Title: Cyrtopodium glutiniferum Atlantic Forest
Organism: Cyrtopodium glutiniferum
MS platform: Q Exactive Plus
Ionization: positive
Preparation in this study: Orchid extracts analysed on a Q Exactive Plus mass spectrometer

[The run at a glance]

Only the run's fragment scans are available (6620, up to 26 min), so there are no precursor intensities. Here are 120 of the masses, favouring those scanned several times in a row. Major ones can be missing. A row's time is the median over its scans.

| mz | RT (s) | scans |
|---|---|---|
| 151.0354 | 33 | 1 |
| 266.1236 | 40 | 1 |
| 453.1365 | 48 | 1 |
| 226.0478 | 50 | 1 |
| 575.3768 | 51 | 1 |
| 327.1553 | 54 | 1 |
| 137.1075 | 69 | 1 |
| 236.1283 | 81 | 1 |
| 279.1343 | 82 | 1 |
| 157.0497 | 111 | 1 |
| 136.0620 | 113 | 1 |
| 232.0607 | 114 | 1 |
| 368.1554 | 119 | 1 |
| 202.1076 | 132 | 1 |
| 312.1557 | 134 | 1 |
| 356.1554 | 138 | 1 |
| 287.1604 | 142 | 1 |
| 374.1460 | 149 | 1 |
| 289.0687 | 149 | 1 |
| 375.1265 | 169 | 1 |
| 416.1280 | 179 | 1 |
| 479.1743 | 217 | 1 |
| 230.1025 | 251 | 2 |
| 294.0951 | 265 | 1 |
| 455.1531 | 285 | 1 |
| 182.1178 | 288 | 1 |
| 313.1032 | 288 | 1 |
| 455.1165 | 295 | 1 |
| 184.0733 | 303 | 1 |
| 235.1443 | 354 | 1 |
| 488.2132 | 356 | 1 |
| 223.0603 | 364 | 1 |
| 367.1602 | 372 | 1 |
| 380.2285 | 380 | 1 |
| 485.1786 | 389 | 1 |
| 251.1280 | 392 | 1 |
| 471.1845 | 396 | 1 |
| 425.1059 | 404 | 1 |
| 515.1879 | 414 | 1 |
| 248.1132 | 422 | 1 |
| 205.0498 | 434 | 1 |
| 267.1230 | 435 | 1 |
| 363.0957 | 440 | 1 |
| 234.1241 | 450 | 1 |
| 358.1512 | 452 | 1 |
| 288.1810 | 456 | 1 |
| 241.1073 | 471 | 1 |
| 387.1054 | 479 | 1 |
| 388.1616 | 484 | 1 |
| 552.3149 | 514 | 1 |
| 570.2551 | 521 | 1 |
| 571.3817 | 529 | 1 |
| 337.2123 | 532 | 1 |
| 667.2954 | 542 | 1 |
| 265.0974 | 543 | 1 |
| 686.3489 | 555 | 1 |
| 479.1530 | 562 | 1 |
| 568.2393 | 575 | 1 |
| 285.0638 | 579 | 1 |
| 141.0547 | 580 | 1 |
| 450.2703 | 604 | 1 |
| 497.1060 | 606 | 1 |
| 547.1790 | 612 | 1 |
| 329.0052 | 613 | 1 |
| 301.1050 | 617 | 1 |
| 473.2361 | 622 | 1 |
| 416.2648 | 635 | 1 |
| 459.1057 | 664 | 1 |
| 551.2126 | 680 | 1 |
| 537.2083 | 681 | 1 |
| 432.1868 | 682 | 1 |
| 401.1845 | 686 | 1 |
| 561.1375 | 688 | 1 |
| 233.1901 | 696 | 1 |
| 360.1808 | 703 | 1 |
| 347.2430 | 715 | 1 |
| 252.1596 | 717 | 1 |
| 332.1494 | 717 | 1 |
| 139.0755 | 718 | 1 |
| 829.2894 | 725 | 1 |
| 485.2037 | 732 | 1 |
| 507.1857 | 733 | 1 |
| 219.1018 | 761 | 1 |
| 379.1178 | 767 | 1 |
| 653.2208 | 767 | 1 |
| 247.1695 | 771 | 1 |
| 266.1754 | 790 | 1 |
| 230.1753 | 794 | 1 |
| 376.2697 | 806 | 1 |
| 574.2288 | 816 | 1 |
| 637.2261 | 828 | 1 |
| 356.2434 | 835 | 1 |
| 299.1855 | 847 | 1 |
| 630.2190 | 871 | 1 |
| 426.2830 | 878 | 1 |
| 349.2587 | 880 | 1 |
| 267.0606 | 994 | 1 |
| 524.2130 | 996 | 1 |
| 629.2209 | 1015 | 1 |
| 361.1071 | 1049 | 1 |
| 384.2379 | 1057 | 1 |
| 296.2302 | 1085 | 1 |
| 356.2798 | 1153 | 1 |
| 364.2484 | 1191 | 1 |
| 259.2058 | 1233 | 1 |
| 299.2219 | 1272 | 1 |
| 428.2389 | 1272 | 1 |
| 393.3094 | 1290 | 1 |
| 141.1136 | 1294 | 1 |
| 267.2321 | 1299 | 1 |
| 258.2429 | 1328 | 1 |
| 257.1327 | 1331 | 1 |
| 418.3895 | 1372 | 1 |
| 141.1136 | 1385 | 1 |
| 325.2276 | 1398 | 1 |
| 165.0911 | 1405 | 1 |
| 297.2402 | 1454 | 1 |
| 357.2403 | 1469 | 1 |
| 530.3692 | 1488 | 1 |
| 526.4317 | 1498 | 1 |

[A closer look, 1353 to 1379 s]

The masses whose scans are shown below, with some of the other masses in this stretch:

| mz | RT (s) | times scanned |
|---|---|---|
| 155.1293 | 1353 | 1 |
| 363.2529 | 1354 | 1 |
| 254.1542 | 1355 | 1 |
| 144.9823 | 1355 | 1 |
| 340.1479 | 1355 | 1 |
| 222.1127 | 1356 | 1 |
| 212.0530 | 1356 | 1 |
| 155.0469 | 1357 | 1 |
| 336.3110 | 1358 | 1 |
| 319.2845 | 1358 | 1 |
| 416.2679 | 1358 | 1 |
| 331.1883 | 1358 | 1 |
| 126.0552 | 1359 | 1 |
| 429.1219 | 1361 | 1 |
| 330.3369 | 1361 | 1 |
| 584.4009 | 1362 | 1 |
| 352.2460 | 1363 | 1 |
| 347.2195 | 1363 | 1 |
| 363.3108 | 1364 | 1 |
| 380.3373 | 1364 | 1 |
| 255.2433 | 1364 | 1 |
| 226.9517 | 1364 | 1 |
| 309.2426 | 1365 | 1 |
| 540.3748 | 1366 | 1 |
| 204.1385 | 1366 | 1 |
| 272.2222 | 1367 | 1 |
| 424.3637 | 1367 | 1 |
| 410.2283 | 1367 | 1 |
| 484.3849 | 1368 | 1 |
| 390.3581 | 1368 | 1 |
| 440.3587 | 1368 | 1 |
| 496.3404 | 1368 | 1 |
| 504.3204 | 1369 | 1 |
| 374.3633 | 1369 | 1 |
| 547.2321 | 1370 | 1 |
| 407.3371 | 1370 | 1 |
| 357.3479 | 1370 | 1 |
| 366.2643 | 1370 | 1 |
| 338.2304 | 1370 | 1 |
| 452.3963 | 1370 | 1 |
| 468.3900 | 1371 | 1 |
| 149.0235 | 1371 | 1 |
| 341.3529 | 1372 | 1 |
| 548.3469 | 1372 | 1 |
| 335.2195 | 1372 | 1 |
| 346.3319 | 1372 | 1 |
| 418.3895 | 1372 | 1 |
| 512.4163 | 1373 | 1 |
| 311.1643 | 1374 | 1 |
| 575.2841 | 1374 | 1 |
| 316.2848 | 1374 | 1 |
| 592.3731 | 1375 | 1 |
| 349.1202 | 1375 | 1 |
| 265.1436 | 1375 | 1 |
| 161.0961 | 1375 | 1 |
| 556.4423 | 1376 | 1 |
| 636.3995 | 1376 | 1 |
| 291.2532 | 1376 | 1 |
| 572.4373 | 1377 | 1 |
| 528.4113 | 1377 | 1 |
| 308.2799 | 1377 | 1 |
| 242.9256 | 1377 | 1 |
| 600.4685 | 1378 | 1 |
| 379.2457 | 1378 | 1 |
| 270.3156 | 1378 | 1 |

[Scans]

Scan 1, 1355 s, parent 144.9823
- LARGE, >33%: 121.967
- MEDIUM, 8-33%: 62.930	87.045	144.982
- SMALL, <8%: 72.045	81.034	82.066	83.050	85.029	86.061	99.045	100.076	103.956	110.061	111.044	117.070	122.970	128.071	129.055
Reads as inorganic or metal-containing ion.

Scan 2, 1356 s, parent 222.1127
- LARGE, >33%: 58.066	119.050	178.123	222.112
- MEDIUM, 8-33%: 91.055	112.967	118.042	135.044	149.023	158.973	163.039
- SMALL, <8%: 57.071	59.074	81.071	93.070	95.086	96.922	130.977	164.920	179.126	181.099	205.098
Ion formula C12H16NO3+; adduct and structure open.
Annotated peaks:
222.112 C12H16NO3+ precursor
178.123 C11H16NO+ (loss of CO2)
163.039 C9H7O3+ (loss of C3H9N)
149.023 C8H5O3+ (loss of C4H11N)
135.044 C8H7O2+ (loss of C4H9NO)
119.050 C8H7O+ (loss of C4H9NO2)
118.042 C8H6O+•
95.086 C7H11+ (loss of C5H5NO3)
93.070 C7H9+ (loss of C5H7NO3)
91.055 C7H7+ (loss of C5H9NO3)
81.071 C6H9+ (loss of C6H7NO3)
58.066 C3H8N+ (loss of C9H8O3)
57.071 C4H9+ (loss of C8H7NO3)

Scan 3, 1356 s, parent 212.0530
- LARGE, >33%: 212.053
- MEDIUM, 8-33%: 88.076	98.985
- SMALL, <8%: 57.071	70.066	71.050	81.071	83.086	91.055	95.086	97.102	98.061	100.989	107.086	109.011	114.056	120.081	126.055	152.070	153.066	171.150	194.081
Tentative composition C7H11NNaO5+. This ion alone may not settle the call.
Annotated peaks:
212.053 C7H11NNaO5+ precursor
126.055 C6H8NO2+ (loss of CH3NaO3)
114.056 C5H8NO2+ (loss of C2H3NaO3)
98.061 C5H8NO+ (loss of C2H3NaO4)
91.055 C7H7+
88.076 C4H10NO+ (loss of C3HNaO4)
81.071 C6H9+ (loss of CH2NNaO5)
71.050 C4H7O+ (loss of C3H4NNaO4)
70.066 C4H8N+ (loss of C3H3NaO5)
57.071 C4H9+ (loss of C3H2NNaO5)

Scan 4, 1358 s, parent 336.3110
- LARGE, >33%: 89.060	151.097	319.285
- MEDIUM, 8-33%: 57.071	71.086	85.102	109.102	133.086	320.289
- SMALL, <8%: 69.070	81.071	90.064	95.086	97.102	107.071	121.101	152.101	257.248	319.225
Triethylene Glycol Monododecyl Ether, CCCCCCCCCCCCOCCOCCOCCO or a close isomer (C18H38O4, [M+NH4]+).
Candidates for C18H38O4 [M+NH4]+, with the chance of each:
0.39 Triethylene Glycol Monododecyl Ether, CCCCCCCCCCCCOCCOCCOCCO
0.03 2-[2-[2-(10-methylundecoxy)ethoxy]ethoxy]ethanol, CC(C)CCCCCCCCCOCCOCCOCCO
0.58 none of these
Annotated peaks:
319.285 C18H39O4+ (loss of NH3)
151.097 C6H15O4+ (loss of C12H27N)
109.102 C8H13+
107.071 C4H11O3+
85.102 C6H13+
71.086 C5H11+
57.071 C4H9+

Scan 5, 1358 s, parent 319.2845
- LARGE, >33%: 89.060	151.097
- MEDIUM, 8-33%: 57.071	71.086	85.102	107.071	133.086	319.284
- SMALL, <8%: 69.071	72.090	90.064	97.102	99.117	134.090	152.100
Elutes with scan 4, and the two masses fit one molecule, C18H38O4, as [M+NH4]+ there and [M+H]+ here. That would make the ion C18H39O4+.
Annotated peaks:
319.284 C18H39O4+ precursor
151.097 C6H15O4+ (loss of C12H24)
107.071 C4H11O3+
85.102 C6H13+
71.086 C5H11+
57.071 C4H9+

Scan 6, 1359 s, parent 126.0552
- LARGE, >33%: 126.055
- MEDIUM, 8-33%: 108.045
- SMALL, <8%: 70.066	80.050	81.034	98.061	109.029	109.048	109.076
Ion formula C6H8NO2+; adduct and structure open.
Annotated peaks:
126.055 C6H8NO2+ precursor
109.029 C6H5O2+ (loss of NH3)
108.045 C6H6NO+ (loss of H2O)
98.061 C5H8NO+ (loss of CO)
81.034 C5H5O+ (loss of CH3NO)
80.050 C5H6N+ (loss of CH2O2)
70.066 C4H8N+ (loss of C2O2)

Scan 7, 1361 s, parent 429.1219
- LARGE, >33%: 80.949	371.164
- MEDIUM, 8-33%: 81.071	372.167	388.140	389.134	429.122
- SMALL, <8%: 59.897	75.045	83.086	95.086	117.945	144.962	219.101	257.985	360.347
Low-mass fragments fit 83.086 C6H11+, 81.071 C6H9+, 75.045 C3H7O2+.

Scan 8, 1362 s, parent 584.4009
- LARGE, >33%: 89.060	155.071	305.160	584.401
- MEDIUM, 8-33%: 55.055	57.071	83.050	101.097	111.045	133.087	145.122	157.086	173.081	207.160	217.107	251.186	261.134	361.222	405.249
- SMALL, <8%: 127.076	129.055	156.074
Ion C28H58NO11+, likely [M+NH4]+ of C28H54O11; structure open.
Candidates for C28H54O11 [M+NH4]+, with the chance of each:
0.17 CCCCOCCOCCOCCOCCOC(=O)CCCCC(=O)OCCOCCOCCOCCCC (in silico)
0.83 none of these
Annotated peaks:
584.401 C28H58NO11+ precursor
305.160 C14H25O7+
261.134 C12H21O6+
251.186 C12H27O5+
207.160 C10H23O4+
173.081 C8H13O4+
157.086 C8H13O3+
155.071 C8H11O3+
145.122 C8H17O2+
133.087 C6H13O3+
129.055 C6H9O3+
127.076 C7H11O2+
111.045 C6H7O2+
101.097 C6H13O+
89.060 C4H9O2+
83.050 C5H7O+
57.071 C4H9+
55.055 C4H7+

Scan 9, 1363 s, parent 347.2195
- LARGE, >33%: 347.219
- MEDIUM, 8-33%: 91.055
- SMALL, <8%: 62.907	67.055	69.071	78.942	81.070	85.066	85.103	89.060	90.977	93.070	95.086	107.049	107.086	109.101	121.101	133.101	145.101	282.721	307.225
Ion formula C19H32NaO4+; adduct and structure open. This ion alone may not settle the call.
Annotated peaks:
347.219 C19H32NaO4+ precursor
133.101 C10H13+
121.101 C9H13+
109.101 C8H13+
107.086 C8H11+
107.049 C7H7O+
95.086 C7H11+
93.070 C7H9+
91.055 C7H7+
85.066 C5H9O+
81.070 C6H9+
69.071 C5H9+
67.055 C5H7+

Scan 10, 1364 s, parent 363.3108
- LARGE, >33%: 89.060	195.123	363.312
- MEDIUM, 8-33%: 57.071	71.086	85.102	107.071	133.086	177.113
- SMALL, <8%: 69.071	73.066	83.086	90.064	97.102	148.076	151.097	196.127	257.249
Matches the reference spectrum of 3,6,9,12-Tetraoxatetracosan-1-ol. Formula C20H42O5, ion [M+H]+, structure C(COCCOCCOCCO)OCCCCCCCCCCCC. Chain, branch and double-bond positions are not determined.
Annotated peaks:
363.312 C20H43O5+ precursor
257.249 C16H33O2+ (loss of C4H10O3)
195.123 C8H19O5+ (loss of C12H24)
151.097 C6H15O4+
107.071 C4H11O3+
97.102 C7H13+
85.102 C6H13+
83.086 C6H11+
73.066 C4H9O+
71.086 C5H11+
69.071 C5H9+
57.071 C4H9+

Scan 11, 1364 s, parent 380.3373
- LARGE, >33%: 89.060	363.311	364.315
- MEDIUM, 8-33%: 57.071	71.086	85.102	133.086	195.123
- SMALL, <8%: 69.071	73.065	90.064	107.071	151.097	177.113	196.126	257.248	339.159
Appears at about the same time as scan 10, and the two masses fit one molecule, C20H42O5, as [M+H]+ there and [M+NH4]+ here. 3,6,9,12-Tetraoxatetracosan-1-ol, CCCCCCCCCCCCOCCOCCOCCOCCO or a close isomer (C20H42O5, [M+NH4]+).
Candidates for C20H42O5 [M+NH4]+, with the chance of each:
0.48 3,6,9,12-Tetraoxatetracosan-1-ol, CCCCCCCCCCCCOCCOCCOCCOCCO
0.03 2-[2-[2-[2-(9-methylundecoxy)ethoxy]ethoxy]ethoxy]ethanol, CCC(C)CCCCCCCCOCCOCCOCCOCCO
0.03 2-[2-[2-[2-(10-methylundecoxy)ethoxy]ethoxy]ethoxy]ethanol, CC(C)CCCCCCCCCOCCOCCOCCOCCO
0.46 none of these
Annotated peaks:
363.311 C20H43O5+ (loss of NH3)
195.123 C8H19O5+ (loss of C12H27N)
107.071 C4H11O3+
85.102 C6H13+
71.086 C5H11+
57.071 C4H9+

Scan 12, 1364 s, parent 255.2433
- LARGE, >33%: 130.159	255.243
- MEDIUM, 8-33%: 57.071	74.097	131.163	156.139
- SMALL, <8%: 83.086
Ion C15H31N2O+, likely [M+H]+ of C15H30N2O; structure open.
Candidates for C15H30N2O [M+H]+, with the chance of each:
0.32 1,1-dibutyl-3-cyclohexylurea, CCCCN(CCCC)C(=O)NC1CCCCC1
0.17 3-cyclohexyl-1,1-bis(2-methylpropyl)urea, CC(C)CN(CC(C)C)C(=O)NC1CCCCC1
0.51 none of these
Annotated peaks:
255.243 C15H31N2O+ precursor
156.139 C9H18NO+ (loss of C6H13N)
130.159 C8H20N+ (loss of C7H11NO)
83.086 C6H11+ (loss of C9H20N2O)
74.097 C4H12N+ (loss of C11H19NO)
57.071 C4H9+ (loss of C11H22N2O)

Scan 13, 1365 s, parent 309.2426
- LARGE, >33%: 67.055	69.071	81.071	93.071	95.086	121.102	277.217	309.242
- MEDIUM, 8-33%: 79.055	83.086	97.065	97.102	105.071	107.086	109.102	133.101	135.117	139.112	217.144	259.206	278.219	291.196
Ion formula C19H33O3+; adduct and structure open.
Annotated peaks:
309.242 C19H33O3+ precursor
277.217 C18H29O2+ (loss of CH4O)
259.206 C18H27O+
139.112 C9H15O+ (loss of C10H18O2)
135.117 C10H15+ (loss of C9H18O3)
133.101 C10H13+ (loss of C9H20O3)
121.102 C9H13+ (loss of C10H20O3)
109.102 C8H13+
107.086 C8H11+
105.071 C8H9+
97.102 C7H13+
97.065 C6H9O+
95.086 C7H11+
93.071 C7H9+
83.086 C6H11+
81.071 C6H9+
79.055 C6H7+
69.071 C5H9+
67.055 C5H7+

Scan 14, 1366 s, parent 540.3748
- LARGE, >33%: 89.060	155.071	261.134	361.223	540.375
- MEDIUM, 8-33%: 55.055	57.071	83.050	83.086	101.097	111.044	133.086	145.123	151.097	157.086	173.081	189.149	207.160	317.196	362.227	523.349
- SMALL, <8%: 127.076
Ion C26H54NO10+, likely [M+NH4]+ of C26H50O10; structure open.
Candidates for C26H50O10 [M+NH4]+, with the chance of each:
0.47 bis[2-[2-(2-butoxyethoxy)ethoxy]ethyl] hexanedioate, CCCCOCCOCCOCCOC(=O)CCCCC(=O)OCCOCCOCCOCCCC
0.53 none of these
Annotated peaks:
540.375 C26H54NO10+ precursor
523.349 C26H51O10+ (loss of NH3)
261.134 C12H21O6+
207.160 C10H23O4+
189.149 C10H21O3+
173.081 C8H13O4+
157.086 C8H13O3+
155.071 C8H11O3+
151.097 C6H15O4+
145.123 C8H17O2+
133.086 C6H13O3+
127.076 C7H11O2+
111.044 C6H7O2+
101.097 C6H13O+
89.060 C4H9O2+
83.086 C6H11+
83.050 C5H7O+
57.071 C4H9+
55.055 C4H7+

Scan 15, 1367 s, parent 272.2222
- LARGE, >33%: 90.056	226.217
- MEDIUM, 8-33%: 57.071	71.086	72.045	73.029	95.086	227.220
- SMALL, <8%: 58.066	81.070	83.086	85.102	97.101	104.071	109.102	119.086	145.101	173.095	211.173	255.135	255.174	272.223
Ion C15H30NO3+, likely [M+H]+ of C15H29NO3; structure open. Class: Carboxylic acids and derivatives.
Annotated peaks:
272.223 C15H30NO3+ precursor
226.217 C14H28NO+ (loss of CH2O2)
109.102 C8H13+ (loss of C7H17NO3)
104.071 C4H10NO2+ (loss of C11H20O)
95.086 C7H11+ (loss of C8H19NO3)
90.056 C3H8NO2+ (loss of C12H22O)
85.102 C6H13+ (loss of C9H17NO3)
81.070 C6H9+ (loss of C9H21NO3)
73.029 C3H5O2+ (loss of C12H25NO)
72.045 C3H6NO+
71.086 C5H11+
58.066 C3H8N+
57.071 C4H9+

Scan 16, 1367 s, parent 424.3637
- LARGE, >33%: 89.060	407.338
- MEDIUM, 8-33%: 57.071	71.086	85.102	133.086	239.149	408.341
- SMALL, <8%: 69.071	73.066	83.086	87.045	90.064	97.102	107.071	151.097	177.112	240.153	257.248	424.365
[M+NH4]+ of C22H46O6; probably Laureth-5, CCCCCCCCCCCCOCCOCCOCCOCCOCCO or a near isomer.
Annotated peaks:
424.365 C22H50NO6+ precursor
407.338 C22H47O6+ (loss of NH3)
239.149 C10H23O6+ (loss of C12H27N)
107.071 C4H11O3+
85.102 C6H13+
73.066 C4H9O+
71.086 C5H11+
57.071 C4H9+

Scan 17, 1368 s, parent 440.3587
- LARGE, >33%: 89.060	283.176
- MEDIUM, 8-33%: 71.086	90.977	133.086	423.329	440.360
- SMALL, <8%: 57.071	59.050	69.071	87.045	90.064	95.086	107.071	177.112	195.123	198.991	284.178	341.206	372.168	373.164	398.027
Ion C22H50NO7+, likely [M+NH4]+ of C22H46O7; structure open.
Candidates for C22H46O7 [M+NH4]+, with the chance of each:
0.42 CCCCCCCCCCOCCOCCOCCOCCOCCOCCO
0.05 CCCCCCCCC(C)OCCOCCOCCOCCOCCOCCO (in silico)
0.05 CCCCCC(CCC)COCCOCCOCCOCCOCCOCCO
0.48 none of these
Annotated peaks:
440.360 C22H50NO7+ precursor
283.176 C12H27O7+ (loss of C10H23N)
177.112 C8H17O4+
133.086 C6H13O3+
107.071 C4H11O3+
95.086 C7H11+
89.060 C4H9O2+
87.045 C4H7O2+
71.086 C5H11+
69.071 C5H9+
57.071 C4H9+

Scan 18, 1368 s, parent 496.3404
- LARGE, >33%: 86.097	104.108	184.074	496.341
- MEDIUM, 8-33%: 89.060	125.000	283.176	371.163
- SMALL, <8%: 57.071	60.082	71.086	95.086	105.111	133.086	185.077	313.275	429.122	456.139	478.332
Fragments are those of a lysophosphatidylcholine. Mass fits LPC 16:0, C24H50NO7P, as [M+H]+. The spectrum gives chain length, not branching or attachment site.
Annotated peaks:
496.341 C24H51NO7P+ precursor
478.332 C24H49NO6P+ (loss of H2O)
184.074 C5H15NO4P+
125.000 C2H6O4P+
104.108 C5H14NO+
86.097 C5H12N+
60.082 C3H10N+

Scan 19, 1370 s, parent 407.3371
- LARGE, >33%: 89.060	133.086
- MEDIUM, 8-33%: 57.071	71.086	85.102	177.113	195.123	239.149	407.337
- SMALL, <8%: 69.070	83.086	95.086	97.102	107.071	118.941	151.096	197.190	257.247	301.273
Elutes with scan 16, and together they fit one molecule, C22H46O6, as [M+NH4]+ there and [M+H]+ here. [M+H]+ of C22H46O6. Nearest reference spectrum Laureth-5, C(CCCCCCCCCCC)OCCOCCOCCOCCOCCO; the fit is partial, so an isomer is as likely. The spectrum does not place double bonds or branches.
Annotated peaks:
407.337 C22H47O6+ precursor
239.149 C10H23O6+ (loss of C12H24)
195.123 C8H19O5+
151.096 C6H15O4+
97.102 C7H13+
85.102 C6H13+
83.086 C6H11+
71.086 C5H11+
69.070 C5H9+
57.071 C4H9+

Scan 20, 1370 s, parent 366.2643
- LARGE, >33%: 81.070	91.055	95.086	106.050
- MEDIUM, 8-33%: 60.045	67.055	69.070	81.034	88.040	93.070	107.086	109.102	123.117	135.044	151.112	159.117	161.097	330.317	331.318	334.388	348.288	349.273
Ion C21H36NO4+, likely [M+H]+ of C21H35NO4; structure open.
Annotated peaks:
161.097 C11H13O+
159.117 C12H15+
151.112 C10H15O+
135.044 C8H7O2+
123.117 C9H15+
109.102 C8H13+
107.086 C8H11+
106.050 C3H8NO3+
95.086 C7H11+
93.070 C7H9+
91.055 C7H7+
88.040 C3H6NO2+
81.070 C6H9+
81.034 C5H5O+
69.070 C5H9+
67.055 C5H7+
60.045 C2H6NO+

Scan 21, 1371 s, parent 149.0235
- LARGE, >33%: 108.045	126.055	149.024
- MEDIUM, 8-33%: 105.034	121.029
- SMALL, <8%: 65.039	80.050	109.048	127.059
Ion formula C8H5O3+; adduct and structure open. Possibly formed in the source. Much of the strong signal is not assigned to this ion.

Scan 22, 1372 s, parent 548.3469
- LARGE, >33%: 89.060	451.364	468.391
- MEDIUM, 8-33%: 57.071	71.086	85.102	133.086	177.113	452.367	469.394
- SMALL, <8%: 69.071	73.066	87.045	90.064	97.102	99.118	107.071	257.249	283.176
[M+NH4]+ of C24H50O10S; a weak lead is CCCCCCCCCCCCOCCOCCOCCOCCOCCOCCOS(=O)(=O)O or something close to it. Class: Organic sulfuric acids and derivatives.
Annotated peaks:
451.364 C24H51O7+ (loss of H3NO3S)
283.176 C12H27O7+
177.113 C8H17O4+
133.086 C6H13O3+
107.071 C4H11O3+
89.060 C4H9O2+
85.102 C6H13+
73.066 C4H9O+
71.086 C5H11+
57.071 C4H9+

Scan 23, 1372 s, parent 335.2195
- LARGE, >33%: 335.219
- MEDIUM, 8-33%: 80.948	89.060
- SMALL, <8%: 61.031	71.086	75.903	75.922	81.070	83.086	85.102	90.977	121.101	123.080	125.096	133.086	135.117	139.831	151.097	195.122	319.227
Ion formula C18H32NaO4+; adduct and structure open. This ion alone may not settle the call.
Annotated peaks:
335.219 C18H32NaO4+ precursor
151.097 C6H15O4+ (loss of C12H17Na)
135.117 C10H15+
125.096 C8H13O+
123.080 C8H11O+
121.101 C9H13+
85.102 C6H13+
83.086 C6H11+
81.070 C6H9+
71.086 C5H11+

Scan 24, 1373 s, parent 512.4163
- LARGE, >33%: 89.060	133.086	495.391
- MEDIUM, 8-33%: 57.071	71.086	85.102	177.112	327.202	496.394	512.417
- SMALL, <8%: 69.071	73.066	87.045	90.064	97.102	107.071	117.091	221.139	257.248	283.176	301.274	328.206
Ion formula C26H58NO8+; adduct and structure open.
Annotated peaks:
512.417 C26H58NO8+ precursor
495.391 C26H55O8+ (loss of NH3)
327.202 C14H31O8+ (loss of C12H27N)
257.248 C16H33O2+
177.112 C8H17O4+
133.086 C6H13O3+
107.071 C4H11O3+
89.060 C4H9O2+
85.102 C6H13+
73.066 C4H9O+
71.086 C5H11+
57.071 C4H9+

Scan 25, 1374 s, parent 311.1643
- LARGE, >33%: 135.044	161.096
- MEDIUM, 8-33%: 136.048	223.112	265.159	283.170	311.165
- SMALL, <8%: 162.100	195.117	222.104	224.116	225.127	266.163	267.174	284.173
C20H22O3, seen as [M+H]+; assigned to Avobenzone, COc1ccc(C(=O)CC(=O)c2ccc(C(C)(C)C)cc2)cc1. Class: Linear 1,3-diarylpropanoids.
Candidates for C20H22O3 [M+H]+, with the chance of each:
0.90 Avobenzone, COc1ccc(C(=O)CC(=O)c2ccc(C(C)(C)C)cc2)cc1
0.10 none of these
Annotated peaks:
311.165 C20H23O3+ precursor
283.170 C19H23O2+ (loss of CO)
265.159 C19H21O+ (loss of CH2O2)
223.112 C16H15O+ (loss of C4H8O2)
161.096 C11H13O+ (loss of C9H10O2)
135.044 C8H7O2+ methylenedioxybenzyl or methoxybenzoyl

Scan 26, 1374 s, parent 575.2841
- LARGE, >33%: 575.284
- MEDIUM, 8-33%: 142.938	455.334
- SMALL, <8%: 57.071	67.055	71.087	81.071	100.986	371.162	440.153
Comes out with scan 22, and the two masses fit one molecule, C24H50O10S, as [M+NH4]+ there and [M+2Na-H]+ here. From this scan alone: Low-mass fragments fit 81.071 C6H9+, 57.071 C4H9+.

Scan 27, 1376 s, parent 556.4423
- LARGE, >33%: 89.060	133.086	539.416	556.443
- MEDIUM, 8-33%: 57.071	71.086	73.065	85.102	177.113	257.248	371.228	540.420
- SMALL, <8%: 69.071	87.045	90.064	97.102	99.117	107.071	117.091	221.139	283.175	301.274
Ion formula C28H62NO9+; adduct and structure open.
Annotated peaks:
556.443 C28H62NO9+ precursor
539.416 C28H59O9+ (loss of NH3)
371.228 C16H35O9+ (loss of C12H27N)
301.274 C18H37O3+
257.248 C16H33O2+
177.113 C8H17O4+
133.086 C6H13O3+
117.091 C6H13O2+
107.071 C4H11O3+
89.060 C4H9O2+
87.045 C4H7O2+
85.102 C6H13+
73.065 C4H9O+
71.086 C5H11+
57.071 C4H9+

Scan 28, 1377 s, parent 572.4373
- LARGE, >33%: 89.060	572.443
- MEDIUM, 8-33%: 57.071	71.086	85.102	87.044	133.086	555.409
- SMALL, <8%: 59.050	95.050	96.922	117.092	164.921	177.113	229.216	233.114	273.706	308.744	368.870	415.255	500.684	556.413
[M+NH4]+ of C28H58O10; a weak lead is CCCCCCCCCCOCCOCCOCCOCCOCCOCCOCCOCCOCCO or something close to it.
Annotated peaks:
572.443 C28H62NO10+ precursor
415.255 C18H39O10+ (loss of C10H23N)
229.216 C14H29O2+
177.113 C8H17O4+
133.086 C6H13O3+
117.092 C6H13O2+
95.050 C6H7O+
89.060 C4H9O2+
87.044 C4H7O2+
85.102 C6H13+
71.086 C5H11+
59.050 C3H7O+
57.071 C4H9+

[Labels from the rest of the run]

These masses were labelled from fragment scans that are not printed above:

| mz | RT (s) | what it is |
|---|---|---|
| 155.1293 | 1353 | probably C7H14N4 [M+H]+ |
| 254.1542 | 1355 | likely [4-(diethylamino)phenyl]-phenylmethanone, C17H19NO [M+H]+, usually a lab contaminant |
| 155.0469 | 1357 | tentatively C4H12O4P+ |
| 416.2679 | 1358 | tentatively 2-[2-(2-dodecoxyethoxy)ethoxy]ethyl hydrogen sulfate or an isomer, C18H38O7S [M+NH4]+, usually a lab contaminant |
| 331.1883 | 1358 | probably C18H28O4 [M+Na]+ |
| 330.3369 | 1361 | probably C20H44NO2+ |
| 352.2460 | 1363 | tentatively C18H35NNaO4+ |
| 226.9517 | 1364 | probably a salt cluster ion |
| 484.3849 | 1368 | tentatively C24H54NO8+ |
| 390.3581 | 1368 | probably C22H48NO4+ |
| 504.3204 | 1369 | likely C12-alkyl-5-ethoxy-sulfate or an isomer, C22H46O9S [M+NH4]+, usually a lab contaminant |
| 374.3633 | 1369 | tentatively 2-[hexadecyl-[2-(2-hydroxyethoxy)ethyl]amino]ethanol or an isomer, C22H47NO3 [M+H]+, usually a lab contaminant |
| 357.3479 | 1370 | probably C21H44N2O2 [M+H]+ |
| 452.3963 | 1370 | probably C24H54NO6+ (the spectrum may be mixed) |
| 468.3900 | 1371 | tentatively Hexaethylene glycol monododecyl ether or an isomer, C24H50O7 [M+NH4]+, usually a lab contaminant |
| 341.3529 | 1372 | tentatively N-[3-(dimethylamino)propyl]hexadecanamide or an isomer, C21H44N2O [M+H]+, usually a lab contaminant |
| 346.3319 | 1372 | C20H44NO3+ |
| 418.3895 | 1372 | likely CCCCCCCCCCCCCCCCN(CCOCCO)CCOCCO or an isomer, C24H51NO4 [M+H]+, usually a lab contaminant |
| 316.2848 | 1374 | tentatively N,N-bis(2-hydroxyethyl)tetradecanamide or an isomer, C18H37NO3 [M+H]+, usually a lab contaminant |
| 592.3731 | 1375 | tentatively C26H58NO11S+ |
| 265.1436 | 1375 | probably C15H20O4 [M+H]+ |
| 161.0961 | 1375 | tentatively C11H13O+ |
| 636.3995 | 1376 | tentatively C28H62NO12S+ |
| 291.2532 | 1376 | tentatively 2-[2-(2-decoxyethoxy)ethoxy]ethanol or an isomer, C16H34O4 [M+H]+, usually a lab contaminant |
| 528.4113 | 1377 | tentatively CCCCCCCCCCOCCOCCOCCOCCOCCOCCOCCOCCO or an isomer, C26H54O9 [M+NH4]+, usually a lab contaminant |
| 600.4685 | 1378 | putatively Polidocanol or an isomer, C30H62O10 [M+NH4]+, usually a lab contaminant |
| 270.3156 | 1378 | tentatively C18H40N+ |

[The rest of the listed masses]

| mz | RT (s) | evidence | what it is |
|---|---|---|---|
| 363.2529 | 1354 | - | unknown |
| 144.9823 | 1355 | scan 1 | probably an inorganic or metal-containing ion |
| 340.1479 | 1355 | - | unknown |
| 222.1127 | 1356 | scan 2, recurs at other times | C12H16NO3+ (perhaps background, or a peak's tail) |
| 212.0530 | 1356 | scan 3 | tentatively C7H11NNaO5+ |
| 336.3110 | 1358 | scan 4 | Triethylene Glycol Monododecyl Ether or an isomer, C18H38O4 [M+NH4]+, usually a lab contaminant |
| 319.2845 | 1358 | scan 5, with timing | probably [M+H]+ of the molecule that gives 336.3110 (Triethylene Glycol Monododecyl Ether or an isomer), usually a lab contaminant |
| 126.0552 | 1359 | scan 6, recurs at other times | C6H8NO2+ (perhaps background, or a peak's tail) |
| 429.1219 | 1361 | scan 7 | unknown |
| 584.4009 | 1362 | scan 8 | probably C28H54O11 [M+NH4]+ |
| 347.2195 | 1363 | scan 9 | probably C19H32NaO4+ |
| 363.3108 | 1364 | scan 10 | putatively 3,6,9,12-Tetraoxatetracosan-1-ol or an isomer, C20H42O5 [M+H]+, usually a lab contaminant |
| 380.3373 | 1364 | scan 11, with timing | probably [M+NH4]+ of the molecule that gives 363.3108 (putatively 3,6,9,12-Tetraoxatetracosan-1-ol or an isomer), usually a lab contaminant |
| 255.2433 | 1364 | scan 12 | probably C15H30N2O [M+H]+ |
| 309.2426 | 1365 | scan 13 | C19H33O3+ |
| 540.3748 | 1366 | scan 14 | probably C26H50O10 [M+NH4]+ |
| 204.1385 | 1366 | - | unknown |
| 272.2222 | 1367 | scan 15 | probably C15H29NO3 [M+H]+ |
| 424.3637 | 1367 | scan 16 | likely Laureth-5 or an isomer, C22H46O6 [M+NH4]+, usually a lab contaminant |
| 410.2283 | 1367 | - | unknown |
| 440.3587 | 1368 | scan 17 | probably C22H46O7 [M+NH4]+ |
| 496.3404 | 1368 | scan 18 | LPC 16:0, C24H50NO7P [M+H]+ |
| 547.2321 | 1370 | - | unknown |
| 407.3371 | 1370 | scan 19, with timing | probably [M+H]+ of the molecule that gives 424.3637 (likely Laureth-5 or an isomer), usually a lab contaminant |
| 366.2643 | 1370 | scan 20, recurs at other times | probably C21H35NO4 [M+H]+ (perhaps background, or a peak's tail) |
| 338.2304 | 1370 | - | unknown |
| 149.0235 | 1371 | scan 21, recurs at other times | probably C8H5O3+ (the spectrum may be mixed) (perhaps background, or a peak's tail) |
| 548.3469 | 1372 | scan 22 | tentatively CCCCCCCCCCCCOCCOCCOCCOCCOCCOCCOS(=O)(=O)O or an isomer, C24H50O10S [M+NH4]+, usually a lab contaminant |
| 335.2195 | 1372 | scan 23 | probably C18H32NaO4+ |
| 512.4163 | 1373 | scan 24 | C26H58NO8+ |
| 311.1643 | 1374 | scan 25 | Avobenzone, C20H22O3 [M+H]+ |
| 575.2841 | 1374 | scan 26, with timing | probably [M+2Na-H]+ of the molecule that gives 548.3469 (tentatively CCCCCCCCCCCCOCCOCCOCCOCCOCCOCCOS(=O)(=O)O or an isomer), usually a lab contaminant |
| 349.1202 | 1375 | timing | probably [M+K]+ of the molecule that gives 311.1643 (Avobenzone) |
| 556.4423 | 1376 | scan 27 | C28H62NO9+ |
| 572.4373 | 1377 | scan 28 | tentatively CCCCCCCCCCOCCOCCOCCOCCOCCOCCOCCOCCOCCO or an isomer, C28H58O10 [M+NH4]+, usually a lab contaminant |
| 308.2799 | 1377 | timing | probably [M+NH4]+ of the molecule that gives 291.2532 (tentatively 2-[2-(2-decoxyethoxy)ethoxy]ethanol or an isomer), usually a lab contaminant |
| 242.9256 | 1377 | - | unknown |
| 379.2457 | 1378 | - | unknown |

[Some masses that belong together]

- At 1358 s, 2 masses probably come from one molecule, Triethylene Glycol Monododecyl Ether or an isomer (C18H38O4), usually a lab contaminant: 336.3110 [M+NH4]+ and 319.2845 [M+H]+.
- At 1364 s, 2 masses probably come from one molecule, putatively 3,6,9,12-Tetraoxatetracosan-1-ol or an isomer (C20H42O5), usually a lab contaminant: 363.3108 [M+H]+ and 380.3373 [M+NH4]+.
- At 1367 s, 2 masses probably come from one molecule, likely Laureth-5 or an isomer (C22H46O6), usually a lab contaminant: 424.3637 [M+NH4]+ and 407.3371 [M+H]+.
- At 1372 s, 2 masses probably come from one molecule, tentatively CCCCCCCCCCCCOCCOCCOCCOCCOCCOCCOS(=O)(=O)O or an isomer (C24H50O10S), usually a lab contaminant: 548.3469 [M+NH4]+ and 575.2841 [M+2Na-H]+.
- At 1374 s, 2 masses probably come from one molecule, Avobenzone (C20H22O3): 311.1643 [M+H]+ and 349.1202 [M+K]+.
- At 1376 s, 2 masses probably come from one molecule, tentatively 2-[2-(2-decoxyethoxy)ethoxy]ethanol or an isomer (C16H34O4), usually a lab contaminant: 291.2532 [M+H]+ and 308.2799 [M+NH4]+.